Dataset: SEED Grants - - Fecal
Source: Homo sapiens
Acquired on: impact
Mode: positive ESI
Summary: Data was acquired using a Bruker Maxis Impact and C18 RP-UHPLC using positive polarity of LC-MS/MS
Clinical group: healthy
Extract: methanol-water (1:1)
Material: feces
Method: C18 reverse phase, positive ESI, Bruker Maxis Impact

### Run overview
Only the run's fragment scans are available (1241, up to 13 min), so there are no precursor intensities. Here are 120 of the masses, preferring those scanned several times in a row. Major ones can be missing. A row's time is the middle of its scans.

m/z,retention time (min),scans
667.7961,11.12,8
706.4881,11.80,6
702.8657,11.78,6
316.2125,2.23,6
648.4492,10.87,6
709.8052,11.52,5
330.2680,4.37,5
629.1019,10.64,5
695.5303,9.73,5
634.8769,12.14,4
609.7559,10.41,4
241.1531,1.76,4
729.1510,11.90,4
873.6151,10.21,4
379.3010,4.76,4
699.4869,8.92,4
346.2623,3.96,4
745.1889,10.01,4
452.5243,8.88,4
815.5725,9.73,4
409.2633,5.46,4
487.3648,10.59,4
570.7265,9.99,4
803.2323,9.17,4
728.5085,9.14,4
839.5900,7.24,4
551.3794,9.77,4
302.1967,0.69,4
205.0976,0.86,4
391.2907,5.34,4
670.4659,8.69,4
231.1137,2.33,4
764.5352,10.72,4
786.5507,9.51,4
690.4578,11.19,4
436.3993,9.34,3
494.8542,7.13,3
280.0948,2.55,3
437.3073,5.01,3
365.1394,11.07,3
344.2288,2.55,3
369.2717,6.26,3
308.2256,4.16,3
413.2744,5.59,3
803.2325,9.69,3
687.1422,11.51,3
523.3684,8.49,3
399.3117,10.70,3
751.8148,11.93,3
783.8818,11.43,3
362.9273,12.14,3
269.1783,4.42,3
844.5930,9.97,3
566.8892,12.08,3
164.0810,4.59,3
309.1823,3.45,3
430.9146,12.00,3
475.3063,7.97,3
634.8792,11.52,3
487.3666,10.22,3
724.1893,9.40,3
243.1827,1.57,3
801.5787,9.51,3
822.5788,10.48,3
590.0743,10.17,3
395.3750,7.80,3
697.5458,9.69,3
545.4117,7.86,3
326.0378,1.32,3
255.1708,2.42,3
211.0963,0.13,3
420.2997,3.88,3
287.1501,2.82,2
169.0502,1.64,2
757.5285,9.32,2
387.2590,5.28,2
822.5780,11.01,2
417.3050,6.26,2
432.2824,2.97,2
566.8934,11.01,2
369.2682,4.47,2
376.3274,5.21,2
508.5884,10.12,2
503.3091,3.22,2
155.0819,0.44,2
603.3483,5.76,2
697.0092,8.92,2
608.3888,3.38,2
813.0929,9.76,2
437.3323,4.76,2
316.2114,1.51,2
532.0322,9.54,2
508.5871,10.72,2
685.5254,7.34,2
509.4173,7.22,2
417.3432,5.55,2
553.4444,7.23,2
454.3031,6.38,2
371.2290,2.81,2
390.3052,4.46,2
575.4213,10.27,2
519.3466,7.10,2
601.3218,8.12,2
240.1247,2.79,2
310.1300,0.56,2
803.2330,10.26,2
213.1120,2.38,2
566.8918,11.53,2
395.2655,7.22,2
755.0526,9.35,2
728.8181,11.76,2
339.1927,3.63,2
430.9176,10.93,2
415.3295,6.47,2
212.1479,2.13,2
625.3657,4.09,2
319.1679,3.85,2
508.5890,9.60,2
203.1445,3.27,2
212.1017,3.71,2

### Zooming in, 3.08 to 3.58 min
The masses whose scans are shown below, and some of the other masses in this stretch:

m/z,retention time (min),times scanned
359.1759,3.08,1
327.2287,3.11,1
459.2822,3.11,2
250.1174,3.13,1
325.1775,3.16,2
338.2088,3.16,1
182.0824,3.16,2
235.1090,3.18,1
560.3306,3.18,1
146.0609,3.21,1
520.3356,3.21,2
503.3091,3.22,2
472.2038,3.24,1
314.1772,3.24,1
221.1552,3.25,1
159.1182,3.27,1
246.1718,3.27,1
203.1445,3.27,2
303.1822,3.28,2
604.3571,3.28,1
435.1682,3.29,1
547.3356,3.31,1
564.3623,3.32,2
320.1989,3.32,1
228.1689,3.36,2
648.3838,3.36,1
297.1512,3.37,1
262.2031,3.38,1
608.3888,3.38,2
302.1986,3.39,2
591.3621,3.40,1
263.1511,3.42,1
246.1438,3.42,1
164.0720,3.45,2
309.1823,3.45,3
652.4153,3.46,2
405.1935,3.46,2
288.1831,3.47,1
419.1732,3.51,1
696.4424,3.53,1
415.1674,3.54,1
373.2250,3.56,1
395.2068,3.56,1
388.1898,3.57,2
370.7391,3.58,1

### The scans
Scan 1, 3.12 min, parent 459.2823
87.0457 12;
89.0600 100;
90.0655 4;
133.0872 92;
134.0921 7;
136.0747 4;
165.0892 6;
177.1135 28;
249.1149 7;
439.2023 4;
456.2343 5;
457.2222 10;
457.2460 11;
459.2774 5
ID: [M+H]+ of C20H42O11, probably decaethylene glycol, OCCOCCOCCOCCOCCOCCOCCOCCOCCOCCO. This scan alone may not settle the call. Confidence 0.78.
Peaks: 459.2774 = precursor | 177.1135 = C8H17O4+ (*CCOCCOCCOCCO) | 133.0872 = C6H13O3+ (*CCOCCOCCO) | 89.0600 = C4H9O2+ (*CCOCCO)
Chance of each structure for C20H42O11 [M+H]+: 0.78 decaethylene glycol, OCCOCCOCCOCCOCCOCCOCCOCCOCCOCCO | 0.22 something else

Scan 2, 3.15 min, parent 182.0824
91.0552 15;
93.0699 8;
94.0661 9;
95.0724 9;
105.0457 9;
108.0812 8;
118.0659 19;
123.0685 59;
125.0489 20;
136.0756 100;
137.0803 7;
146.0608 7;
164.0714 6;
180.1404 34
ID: The ion is C9H12NO3+. Confidence 0.99.
Peaks: 164.0714 = C9H10NO2+ | 146.0608 = C9H8NO+ | 136.0756 = C8H10NO+ | 123.0685 = C7H9NO+• | 118.0659 = C8H8N+ | 108.0812 = C7H10N+ | 94.0661 = C6H8N+ | 93.0699 = C7H9+ | 91.0552 = C7H7+

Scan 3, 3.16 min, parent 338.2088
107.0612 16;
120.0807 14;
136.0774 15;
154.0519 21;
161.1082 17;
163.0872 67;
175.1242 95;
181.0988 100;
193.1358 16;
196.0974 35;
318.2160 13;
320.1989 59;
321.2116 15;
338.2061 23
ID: Best ion formula, uncertain: C17H28N3O4+. Confidence 0.55.
Peaks: 338.2061 = precursor | 320.1989 = C17H26N3O3+ | 196.0974 = C10H14NO3+ | 181.0988 = C9H13N2O2+ | 175.1242 = C11H15N2+ | 163.0872 = C9H11N2O+ | 161.1082 = C10H13N2+ | 120.0807 = C8H10N+ | 107.0612 = C6H7N2+

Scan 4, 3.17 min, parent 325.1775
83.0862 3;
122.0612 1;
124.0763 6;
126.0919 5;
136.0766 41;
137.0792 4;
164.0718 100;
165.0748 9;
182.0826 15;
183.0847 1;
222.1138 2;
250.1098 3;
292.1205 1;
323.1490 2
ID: Best ion formula, uncertain: C16H25N2O5+. This spectrum alone may not be enough to confirm it. Confidence 0.70.
Peaks: 182.0826 = C9H12NO3+ | 164.0718 = C9H10NO2+ | 136.0766 = C8H10NO+ | 126.0919 = C7H12NO+ | 124.0763 = C7H10NO+

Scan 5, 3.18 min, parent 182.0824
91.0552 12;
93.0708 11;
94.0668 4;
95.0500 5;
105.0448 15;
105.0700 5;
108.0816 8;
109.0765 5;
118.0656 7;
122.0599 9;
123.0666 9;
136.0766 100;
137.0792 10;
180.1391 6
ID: The ion is C9H12NO3+. Confidence 0.99.
Peaks: 136.0766 = C8H10NO+ | 122.0599 = C7H8NO+ | 118.0656 = C8H8N+ | 108.0816 = C7H10N+ | 105.0700 = C8H9+ | 95.0500 = C6H7O+ | 93.0708 = C7H9+ | 91.0552 = C7H7+

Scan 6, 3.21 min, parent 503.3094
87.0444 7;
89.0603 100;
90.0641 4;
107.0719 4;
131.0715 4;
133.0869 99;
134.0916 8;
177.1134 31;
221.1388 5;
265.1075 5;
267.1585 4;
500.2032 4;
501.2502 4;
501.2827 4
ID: Neutral formula C22H46O12 ([M+H]+); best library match undecaethylene glycol, SMILES OCCOCCOCCOCCOCCOCCOCCOCCOCCOCCOCCO. Compound class: Organic oxygen compounds > Organooxygen compounds.
Peaks: 221.1388 = C10H21O5+ (*CCOCCOCCOCCOCCO) | 177.1134 = C8H17O4+ (*CCOCCOCCOCCO) | 133.0869 = C6H13O3+ (*CCOCCOCCO) | 131.0715 = C6H11O3+ | 89.0603 = C4H9O2+ (*CCOCCO) | 87.0444 = C4H7O2+

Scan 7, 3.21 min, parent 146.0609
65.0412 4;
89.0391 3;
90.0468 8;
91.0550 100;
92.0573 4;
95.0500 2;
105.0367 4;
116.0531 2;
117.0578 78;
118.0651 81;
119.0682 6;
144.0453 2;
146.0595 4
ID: The ion is C9H8NO+. Confidence 1.00.
Peaks: 146.0595 = precursor | 118.0651 = C8H8N+ | 117.0578 = C8H7N+• | 91.0550 = C7H7+

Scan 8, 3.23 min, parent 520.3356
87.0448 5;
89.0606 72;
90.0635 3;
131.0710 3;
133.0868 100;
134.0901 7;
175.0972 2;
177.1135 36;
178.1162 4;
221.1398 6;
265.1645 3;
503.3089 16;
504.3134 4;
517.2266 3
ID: Appears at about the same time as scan 6, and the two masses fit one molecule, C22H46O12, as [M+H]+ there and [M+NH4]+ here. C22H46O12, seen as [M+NH4]+. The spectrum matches undecaethylene glycol, O(CCO)CCOCCOCCOCCOCCOCCOCCOCCOCCOCCO (MSI level 2). Stereochemistry is not determined. Compound class: Organic oxygen compounds / Organooxygen compounds.
Peaks: 503.3089 = C22H47O12+ | 221.1398 = C10H21O5+ (*CCOCCOCCOCCOCCO) | 177.1135 = C8H17O4+ (*CCOCCOCCOCCO) | 175.0972 = C8H15O4+ | 133.0868 = C6H13O3+ (*CCOCCOCCO) | 131.0710 = C6H11O3+ | 89.0606 = C4H9O2+ (*CCOCCO) | 87.0448 = C4H7O2+

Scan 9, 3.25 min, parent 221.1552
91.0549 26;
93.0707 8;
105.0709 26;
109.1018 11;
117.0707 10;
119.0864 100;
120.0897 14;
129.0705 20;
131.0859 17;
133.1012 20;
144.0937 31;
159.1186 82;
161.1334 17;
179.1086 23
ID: The ion is C14H21O2+. Confidence 0.97.
Peaks: 161.1334 = C12H17+ | 144.0937 = C11H12+• | 133.1012 = C10H13+ | 131.0859 = C10H11+ | 119.0864 = C9H11+ | 117.0707 = C9H9+ | 109.1018 = C8H13+ | 105.0709 = C8H9+ | 93.0707 = C7H9+ | 91.0549 = C7H7+

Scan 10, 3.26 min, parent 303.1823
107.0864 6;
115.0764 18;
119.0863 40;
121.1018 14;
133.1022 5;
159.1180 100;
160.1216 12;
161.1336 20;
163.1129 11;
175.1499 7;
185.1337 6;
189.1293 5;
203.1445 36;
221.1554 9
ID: C15H27O6+; most likely C15H26O6 as [M+H]+. No structure assigned. Confidence 0.70.
Peaks: 221.1554 = C14H21O2+ | 203.1445 = C14H19O+ | 185.1337 = C14H17+ | 163.1129 = C11H15O+ | 161.1336 = C12H17+ | 159.1180 = C12H15+ | 133.1022 = C10H13+ | 121.1018 = C9H13+ | 119.0863 = C9H11+ | 115.0764 = C6H11O2+ | 107.0864 = C8H11+

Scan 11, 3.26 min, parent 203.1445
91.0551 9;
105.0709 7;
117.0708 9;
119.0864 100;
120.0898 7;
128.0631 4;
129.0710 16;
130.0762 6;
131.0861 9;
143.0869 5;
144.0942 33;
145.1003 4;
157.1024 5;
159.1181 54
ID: The ion is C14H19O+. Confidence 0.99.
Peaks: 159.1181 = C12H15+ | 157.1024 = C12H13+ | 144.0942 = C11H12+• | 143.0869 = C11H11+ | 131.0861 = C10H11+ | 129.0710 = C10H9+ | 119.0864 = C9H11+ | 117.0708 = C9H9+ | 105.0709 = C8H9+ | 91.0551 = C7H7+

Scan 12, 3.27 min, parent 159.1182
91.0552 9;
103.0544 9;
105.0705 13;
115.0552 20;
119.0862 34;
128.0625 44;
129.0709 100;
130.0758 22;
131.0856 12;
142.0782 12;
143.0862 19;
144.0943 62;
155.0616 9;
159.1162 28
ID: The ion is C12H15+. Confidence 1.00.
Peaks: 159.1162 = precursor | 144.0943 = C11H12+• | 143.0862 = C11H11+ | 131.0856 = C10H11+ | 129.0709 = C10H9+ | 119.0862 = C9H11+ | 115.0552 = C9H7+ | 105.0705 = C8H9+ | 103.0544 = C8H7+ | 91.0552 = C7H7+

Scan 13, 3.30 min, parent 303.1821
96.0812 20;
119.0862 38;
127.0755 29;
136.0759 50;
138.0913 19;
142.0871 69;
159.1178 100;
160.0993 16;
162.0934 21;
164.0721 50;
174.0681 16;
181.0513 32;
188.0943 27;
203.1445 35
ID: Best ion formula, uncertain: C15H27O6+. This scan alone may not settle the call. Some main peaks are unassigned, so the spectrum may be mixed.

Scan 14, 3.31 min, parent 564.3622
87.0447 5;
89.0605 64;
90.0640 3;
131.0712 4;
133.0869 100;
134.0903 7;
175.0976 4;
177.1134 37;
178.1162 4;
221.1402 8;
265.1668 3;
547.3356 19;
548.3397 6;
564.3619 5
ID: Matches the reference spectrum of dodecaethylene glycol. Formula C24H50O13, ion [M+NH4]+, structure C(COCCOCCOCCOCCOCCOCCOCCO)OCCOCCOCCOCCO. Class: Organooxygen compounds.
Peaks: 564.3619 = precursor | 547.3356 = C24H51O13+ | 265.1668 = C12H25O6+ (*CCOCCOCCOCCOCCOCCO) | 221.1402 = C10H21O5+ (*CCOCCOCCOCCOCCO) | 177.1134 = C8H17O4+ (*CCOCCOCCOCCO) | 175.0976 = C8H15O4+ | 133.0869 = C6H13O3+ (*CCOCCOCCO) | 131.0712 = C6H11O3+ | 89.0605 = C4H9O2+ (*CCOCCO) | 87.0447 = C4H7O2+

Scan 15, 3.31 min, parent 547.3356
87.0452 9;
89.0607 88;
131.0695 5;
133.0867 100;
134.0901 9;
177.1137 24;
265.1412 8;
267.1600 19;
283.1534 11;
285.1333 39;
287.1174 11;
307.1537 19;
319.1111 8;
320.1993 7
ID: Comes out with scan 14, and the two masses fit one molecule, C24H50O13, as [M+NH4]+ there and [M+H]+ here. [M+H]+ of C24H50O13, probably dodecaethylene glycol, OCCOCCOCCOCCOCCOCCOCCOCCOCCOCCOCCOCCO. Confidence 0.82. Likely class: Organooxygen compounds.
Peaks: 285.1333 = C14H21O6+ | 283.1534 = C15H23O5+ | 267.1600 = C15H23O4+ | 177.1137 = C8H17O4+ (*CCOCCOCCOCCO) | 133.0867 = C6H13O3+ (*CCOCCOCCO) | 89.0607 = C4H9O2+ (*CCOCCO) | 87.0452 = C4H7O2+
Chance of each structure for C24H50O13 [M+H]+: 0.82 dodecaethylene glycol, OCCOCCOCCOCCOCCOCCOCCOCCOCCOCCOCCOCCO | 0.04 OCCOCCOCCOCCOCCOCCCCOCCOCCOCCOCCOCCOO | 0.14 something else

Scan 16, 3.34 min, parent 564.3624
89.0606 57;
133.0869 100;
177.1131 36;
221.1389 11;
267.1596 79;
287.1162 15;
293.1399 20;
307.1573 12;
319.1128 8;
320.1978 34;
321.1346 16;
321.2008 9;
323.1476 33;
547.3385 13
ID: [M+NH4]+ of C24H50O13; best candidate, uncertain: dodecaethylene glycol, OCCOCCOCCOCCOCCOCCOCCOCCOCCOCCOCCOCCO. Confidence 0.69. Likely class: Organooxygen compounds.
Peaks: 293.1399 = C16H21O5+ | 267.1596 = C15H23O4+ | 221.1389 = C10H21O5+ | 177.1131 = C8H17O4+ | 133.0869 = C6H13O3+ | 89.0606 = C4H9O2+
Chance of each structure for C24H50O13 [M+NH4]+: 0.69 dodecaethylene glycol, OCCOCCOCCOCCOCCOCCOCCOCCOCCOCCOCCOCCO | 0.31 something else

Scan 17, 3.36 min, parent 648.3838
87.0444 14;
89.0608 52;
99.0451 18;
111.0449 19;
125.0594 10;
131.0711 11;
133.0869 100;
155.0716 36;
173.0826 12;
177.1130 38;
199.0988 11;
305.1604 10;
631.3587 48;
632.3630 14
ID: C28H58NO15+; most likely C28H54O15 as [M+NH4]+. No structure assigned. Confidence 0.93.
Peaks: 631.3587 = C28H55O15+ | 305.1604 = C14H25O7+ | 199.0988 = C13H13NO+• | 177.1130 = C8H17O4+ | 155.0716 = C8H11O3+ | 133.0869 = C6H13O3+ | 131.0711 = C6H11O3+ | 125.0594 = C7H9O2+ | 111.0449 = C6H7O2+ | 99.0451 = C5H7O2+ | 89.0608 = C4H9O2+ | 87.0444 = C4H7O2+
Chance of each structure for C28H54O15 [M+NH4]+: 0.08 OCCOCCOCCOCCOCCOCCOC1COC2C(OCCOCCOCCOCCOCCO)COC12 (in silico) | 0.05 O=C(O)CCCCC(=O)OCCOCCOCCOCCOCCOCCOCCOCCOCCOCCOCCO | 0.87 something else

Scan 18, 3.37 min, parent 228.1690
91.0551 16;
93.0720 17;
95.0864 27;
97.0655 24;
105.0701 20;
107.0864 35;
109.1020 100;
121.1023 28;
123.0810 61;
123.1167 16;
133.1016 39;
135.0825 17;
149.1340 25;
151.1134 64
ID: Low-mass fragments fit 123.1167 C9H15+.

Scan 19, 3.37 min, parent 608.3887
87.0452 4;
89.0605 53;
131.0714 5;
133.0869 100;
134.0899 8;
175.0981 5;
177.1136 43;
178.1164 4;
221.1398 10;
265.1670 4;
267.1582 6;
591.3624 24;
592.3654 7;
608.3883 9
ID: [M+NH4]+ of C26H54O14. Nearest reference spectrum HO-PEG13-OH, OCCOCCOCCOCCOCCOCCOCCOCCOCCOCCOCCOCCOCCO; the fit is partial, so an isomer is as likely.
Peaks: 608.3883 = precursor | 265.1670 = C12H25O6+ | 221.1398 = C10H21O5+ | 177.1136 = C8H17O4+ | 133.0869 = C6H13O3+ | 89.0605 = C4H9O2+ | 87.0452 = C4H7O2+

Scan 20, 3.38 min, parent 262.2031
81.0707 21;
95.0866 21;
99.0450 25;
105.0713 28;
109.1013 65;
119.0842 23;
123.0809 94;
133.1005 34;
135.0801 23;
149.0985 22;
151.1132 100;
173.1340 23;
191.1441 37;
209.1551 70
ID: C13H28NO4+; most likely C13H24O4 as [M+NH4]+. No structure assigned. Confidence 0.84.
Peaks: 209.1551 = C13H21O2+ | 191.1441 = C13H19O+ | 173.1340 = C13H17+ | 151.1132 = C10H15O+ | 135.0801 = C9H11O+ | 133.1005 = C10H13+ | 123.0809 = C8H11O+ | 109.1013 = C8H13+ | 99.0450 = C5H7O2+ | 95.0866 = C7H11+ | 81.0707 = C6H9+

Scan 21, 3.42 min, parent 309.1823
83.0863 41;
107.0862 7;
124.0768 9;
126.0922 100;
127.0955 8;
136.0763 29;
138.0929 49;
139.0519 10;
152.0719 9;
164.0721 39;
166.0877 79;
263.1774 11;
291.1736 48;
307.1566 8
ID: Neutral losses: CH2O2 to 263.1774. Low-mass fragments fit 166.0877 C9H12NO2+, 152.0719 C8H10NO2+, 126.0922 C7H12NO+, 124.0768 C7H10NO+, 107.0862 C8H11+, 83.0863 C6H11+.

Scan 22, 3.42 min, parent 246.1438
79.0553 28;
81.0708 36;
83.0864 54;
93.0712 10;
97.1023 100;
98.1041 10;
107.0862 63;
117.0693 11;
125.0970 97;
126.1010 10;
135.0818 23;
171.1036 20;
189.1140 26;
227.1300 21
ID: Low-mass fragments fit 83.0864 C6H11+.

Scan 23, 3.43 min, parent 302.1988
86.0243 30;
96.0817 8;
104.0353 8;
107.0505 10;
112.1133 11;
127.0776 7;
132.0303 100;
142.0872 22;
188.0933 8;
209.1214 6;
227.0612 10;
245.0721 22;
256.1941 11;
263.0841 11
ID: Best ion formula, uncertain: C15H28NO5+. Confidence 0.60.
Peaks: 188.0933 = C8H14NO4+ | 142.0872 = C7H12NO2+ | 132.0303 = C4H6NO4+ | 112.1133 = C7H14N+ | 107.0505 = C7H7O+ | 104.0353 = C3H6NO3+ | 96.0817 = C6H10N+ | 86.0243 = C3H4NO2+

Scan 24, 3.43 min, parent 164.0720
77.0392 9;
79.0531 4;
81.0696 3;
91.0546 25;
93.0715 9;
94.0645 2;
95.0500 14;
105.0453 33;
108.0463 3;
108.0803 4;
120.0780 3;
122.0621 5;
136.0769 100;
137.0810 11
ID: The ion is C9H10NO2+. Confidence 1.00.
Peaks: 136.0769 = C8H10NO+ | 95.0500 = C6H7O+ | 91.0546 = C7H7+ | 77.0392 = C6H5+

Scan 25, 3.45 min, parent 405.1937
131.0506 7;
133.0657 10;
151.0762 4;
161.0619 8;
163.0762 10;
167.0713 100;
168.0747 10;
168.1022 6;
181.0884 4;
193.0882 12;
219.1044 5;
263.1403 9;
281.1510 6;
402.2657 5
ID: Best ion formula, uncertain: C22H29O7+. This scan alone may not settle the call. Confidence 0.69.
Peaks: 167.0713 = C9H11O3+ | 163.0762 = C10H11O2+ | 151.0762 = C9H11O2+ | 133.0657 = C9H9O+

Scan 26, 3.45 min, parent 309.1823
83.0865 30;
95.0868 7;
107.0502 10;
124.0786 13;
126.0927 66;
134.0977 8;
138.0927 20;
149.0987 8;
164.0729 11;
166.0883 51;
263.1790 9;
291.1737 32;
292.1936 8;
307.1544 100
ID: Low-mass fragments fit 138.0927 C8H12NO+, 134.0977 C9H12N+, 126.0927 C7H12NO+, 107.0502 C7H7O+, 95.0868 C7H11+, 83.0865 C6H11+.

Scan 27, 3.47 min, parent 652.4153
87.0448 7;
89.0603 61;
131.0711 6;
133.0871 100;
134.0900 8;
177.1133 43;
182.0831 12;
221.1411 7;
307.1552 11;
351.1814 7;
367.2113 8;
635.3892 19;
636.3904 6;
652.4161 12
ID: Tentative: HO-PEG14-OH (C28H58O15, [M+NH4]+), OCCOCCOCCOCCOCCOCCOCCOCCOCCOCCOCCOCCOCCOCCO, or a close isomer.
Peaks: 652.4161 = precursor | 635.3892 = C28H59O15+ | 177.1133 = C8H17O4+ | 133.0871 = C6H13O3+ | 131.0711 = C6H11O3+ | 89.0603 = C4H9O2+ | 87.0448 = C4H7O2+

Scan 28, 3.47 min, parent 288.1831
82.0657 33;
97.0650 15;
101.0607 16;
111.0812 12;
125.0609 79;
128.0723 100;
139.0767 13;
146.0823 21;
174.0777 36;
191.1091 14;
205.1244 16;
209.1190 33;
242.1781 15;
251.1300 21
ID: Neutral losses: CH2O2 to 242.1781. Low-mass fragments fit 146.0823 C6H12NO3+, 139.0767 C8H11O2+, 125.0609 C7H9O2+, 111.0812 C7H11O+, 101.0607 C5H9O2+, 82.0657 C5H8N+.

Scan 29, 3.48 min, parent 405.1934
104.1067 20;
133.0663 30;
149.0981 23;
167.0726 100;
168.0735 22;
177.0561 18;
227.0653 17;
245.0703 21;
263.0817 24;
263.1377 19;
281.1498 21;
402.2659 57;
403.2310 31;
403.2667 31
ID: Best ion formula, uncertain: C22H29O7+. This scan alone may not settle the call. Some main peaks are unassigned, so the spectrum may be mixed.

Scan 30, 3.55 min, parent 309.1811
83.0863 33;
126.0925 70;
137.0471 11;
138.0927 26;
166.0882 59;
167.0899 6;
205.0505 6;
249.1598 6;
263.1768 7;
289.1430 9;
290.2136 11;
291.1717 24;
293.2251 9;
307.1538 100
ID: Neutral losses: H2O to 291.1717. Low-mass fragments fit 138.0927 C8H12NO+, 126.0925 C7H12NO+, 83.0863 C6H11+.

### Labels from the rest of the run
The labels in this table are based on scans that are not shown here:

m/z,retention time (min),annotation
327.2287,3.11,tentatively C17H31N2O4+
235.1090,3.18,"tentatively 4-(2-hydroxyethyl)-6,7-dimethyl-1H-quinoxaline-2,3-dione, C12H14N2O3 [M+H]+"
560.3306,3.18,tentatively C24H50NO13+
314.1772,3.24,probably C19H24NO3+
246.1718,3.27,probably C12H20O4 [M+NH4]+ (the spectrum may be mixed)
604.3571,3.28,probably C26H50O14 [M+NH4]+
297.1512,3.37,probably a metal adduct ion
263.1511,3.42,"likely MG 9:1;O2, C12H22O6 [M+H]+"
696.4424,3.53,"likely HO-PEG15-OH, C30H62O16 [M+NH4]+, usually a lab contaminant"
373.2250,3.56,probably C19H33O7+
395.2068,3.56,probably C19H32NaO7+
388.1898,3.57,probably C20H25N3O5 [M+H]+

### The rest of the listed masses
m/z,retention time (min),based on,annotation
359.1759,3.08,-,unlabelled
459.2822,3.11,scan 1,"likely decaethylene glycol, C20H42O11 [M+H]+, usually a lab contaminant"
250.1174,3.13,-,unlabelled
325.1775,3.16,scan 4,tentatively C16H25N2O5+
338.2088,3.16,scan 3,tentatively C17H28N3O4+
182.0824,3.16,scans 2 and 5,C9H12NO3+
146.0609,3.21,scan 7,C9H8NO+
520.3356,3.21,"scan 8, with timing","probably [M+NH4]+ of the molecule that gives 503.3091 (putatively undecaethylene glycol), usually a lab contaminant"
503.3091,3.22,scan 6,"putatively undecaethylene glycol, C22H46O12 [M+H]+, usually a lab contaminant"
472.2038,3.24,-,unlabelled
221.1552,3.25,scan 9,C14H21O2+
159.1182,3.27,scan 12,C12H15+
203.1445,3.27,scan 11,C14H19O+
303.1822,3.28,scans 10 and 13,probably C15H26O6 [M+H]+
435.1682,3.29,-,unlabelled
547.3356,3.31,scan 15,"likely dodecaethylene glycol, C24H50O13 [M+H]+, usually a lab contaminant"
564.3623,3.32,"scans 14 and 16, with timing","probably [M+NH4]+ of the molecule that gives 547.3356 (likely dodecaethylene glycol), usually a lab contaminant"
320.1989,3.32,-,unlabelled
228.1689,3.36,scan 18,unlabelled
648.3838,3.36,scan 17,probably C28H54O15 [M+NH4]+
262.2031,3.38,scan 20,probably C13H24O4 [M+NH4]+
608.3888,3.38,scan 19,"tentatively HO-PEG13-OH or an isomer, C26H54O14 [M+NH4]+, usually a lab contaminant"
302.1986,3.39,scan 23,tentatively C15H28NO5+
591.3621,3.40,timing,"probably [M+H]+ of the molecule that gives 608.3888 (tentatively HO-PEG13-OH or an isomer), usually a lab contaminant"
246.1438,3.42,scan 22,unlabelled
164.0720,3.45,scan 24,C9H10NO2+
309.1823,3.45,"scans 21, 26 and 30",unlabelled
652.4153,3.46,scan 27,"tentatively HO-PEG14-OH or an isomer, C28H58O15 [M+NH4]+, usually a lab contaminant"
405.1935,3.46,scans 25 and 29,tentatively C22H29O7+
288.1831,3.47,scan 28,unlabelled
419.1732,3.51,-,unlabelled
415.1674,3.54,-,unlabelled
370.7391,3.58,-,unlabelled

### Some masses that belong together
- At 3.22 min, 2 masses probably come from one molecule, putatively undecaethylene glycol (C22H46O12), usually a lab contaminant: 503.3091 [M+H]+ and 520.3356 [M+NH4]+.
- At 3.31 min, 2 masses probably come from one molecule, likely dodecaethylene glycol (C24H50O13), usually a lab contaminant: 547.3356 [M+H]+ and 564.3623 [M+NH4]+.
- At 3.38 min, 2 masses probably come from one molecule, tentatively HO-PEG13-OH or an isomer (C26H54O14), usually a lab contaminant: 608.3888 [M+NH4]+ and 591.3621 [M+H]+.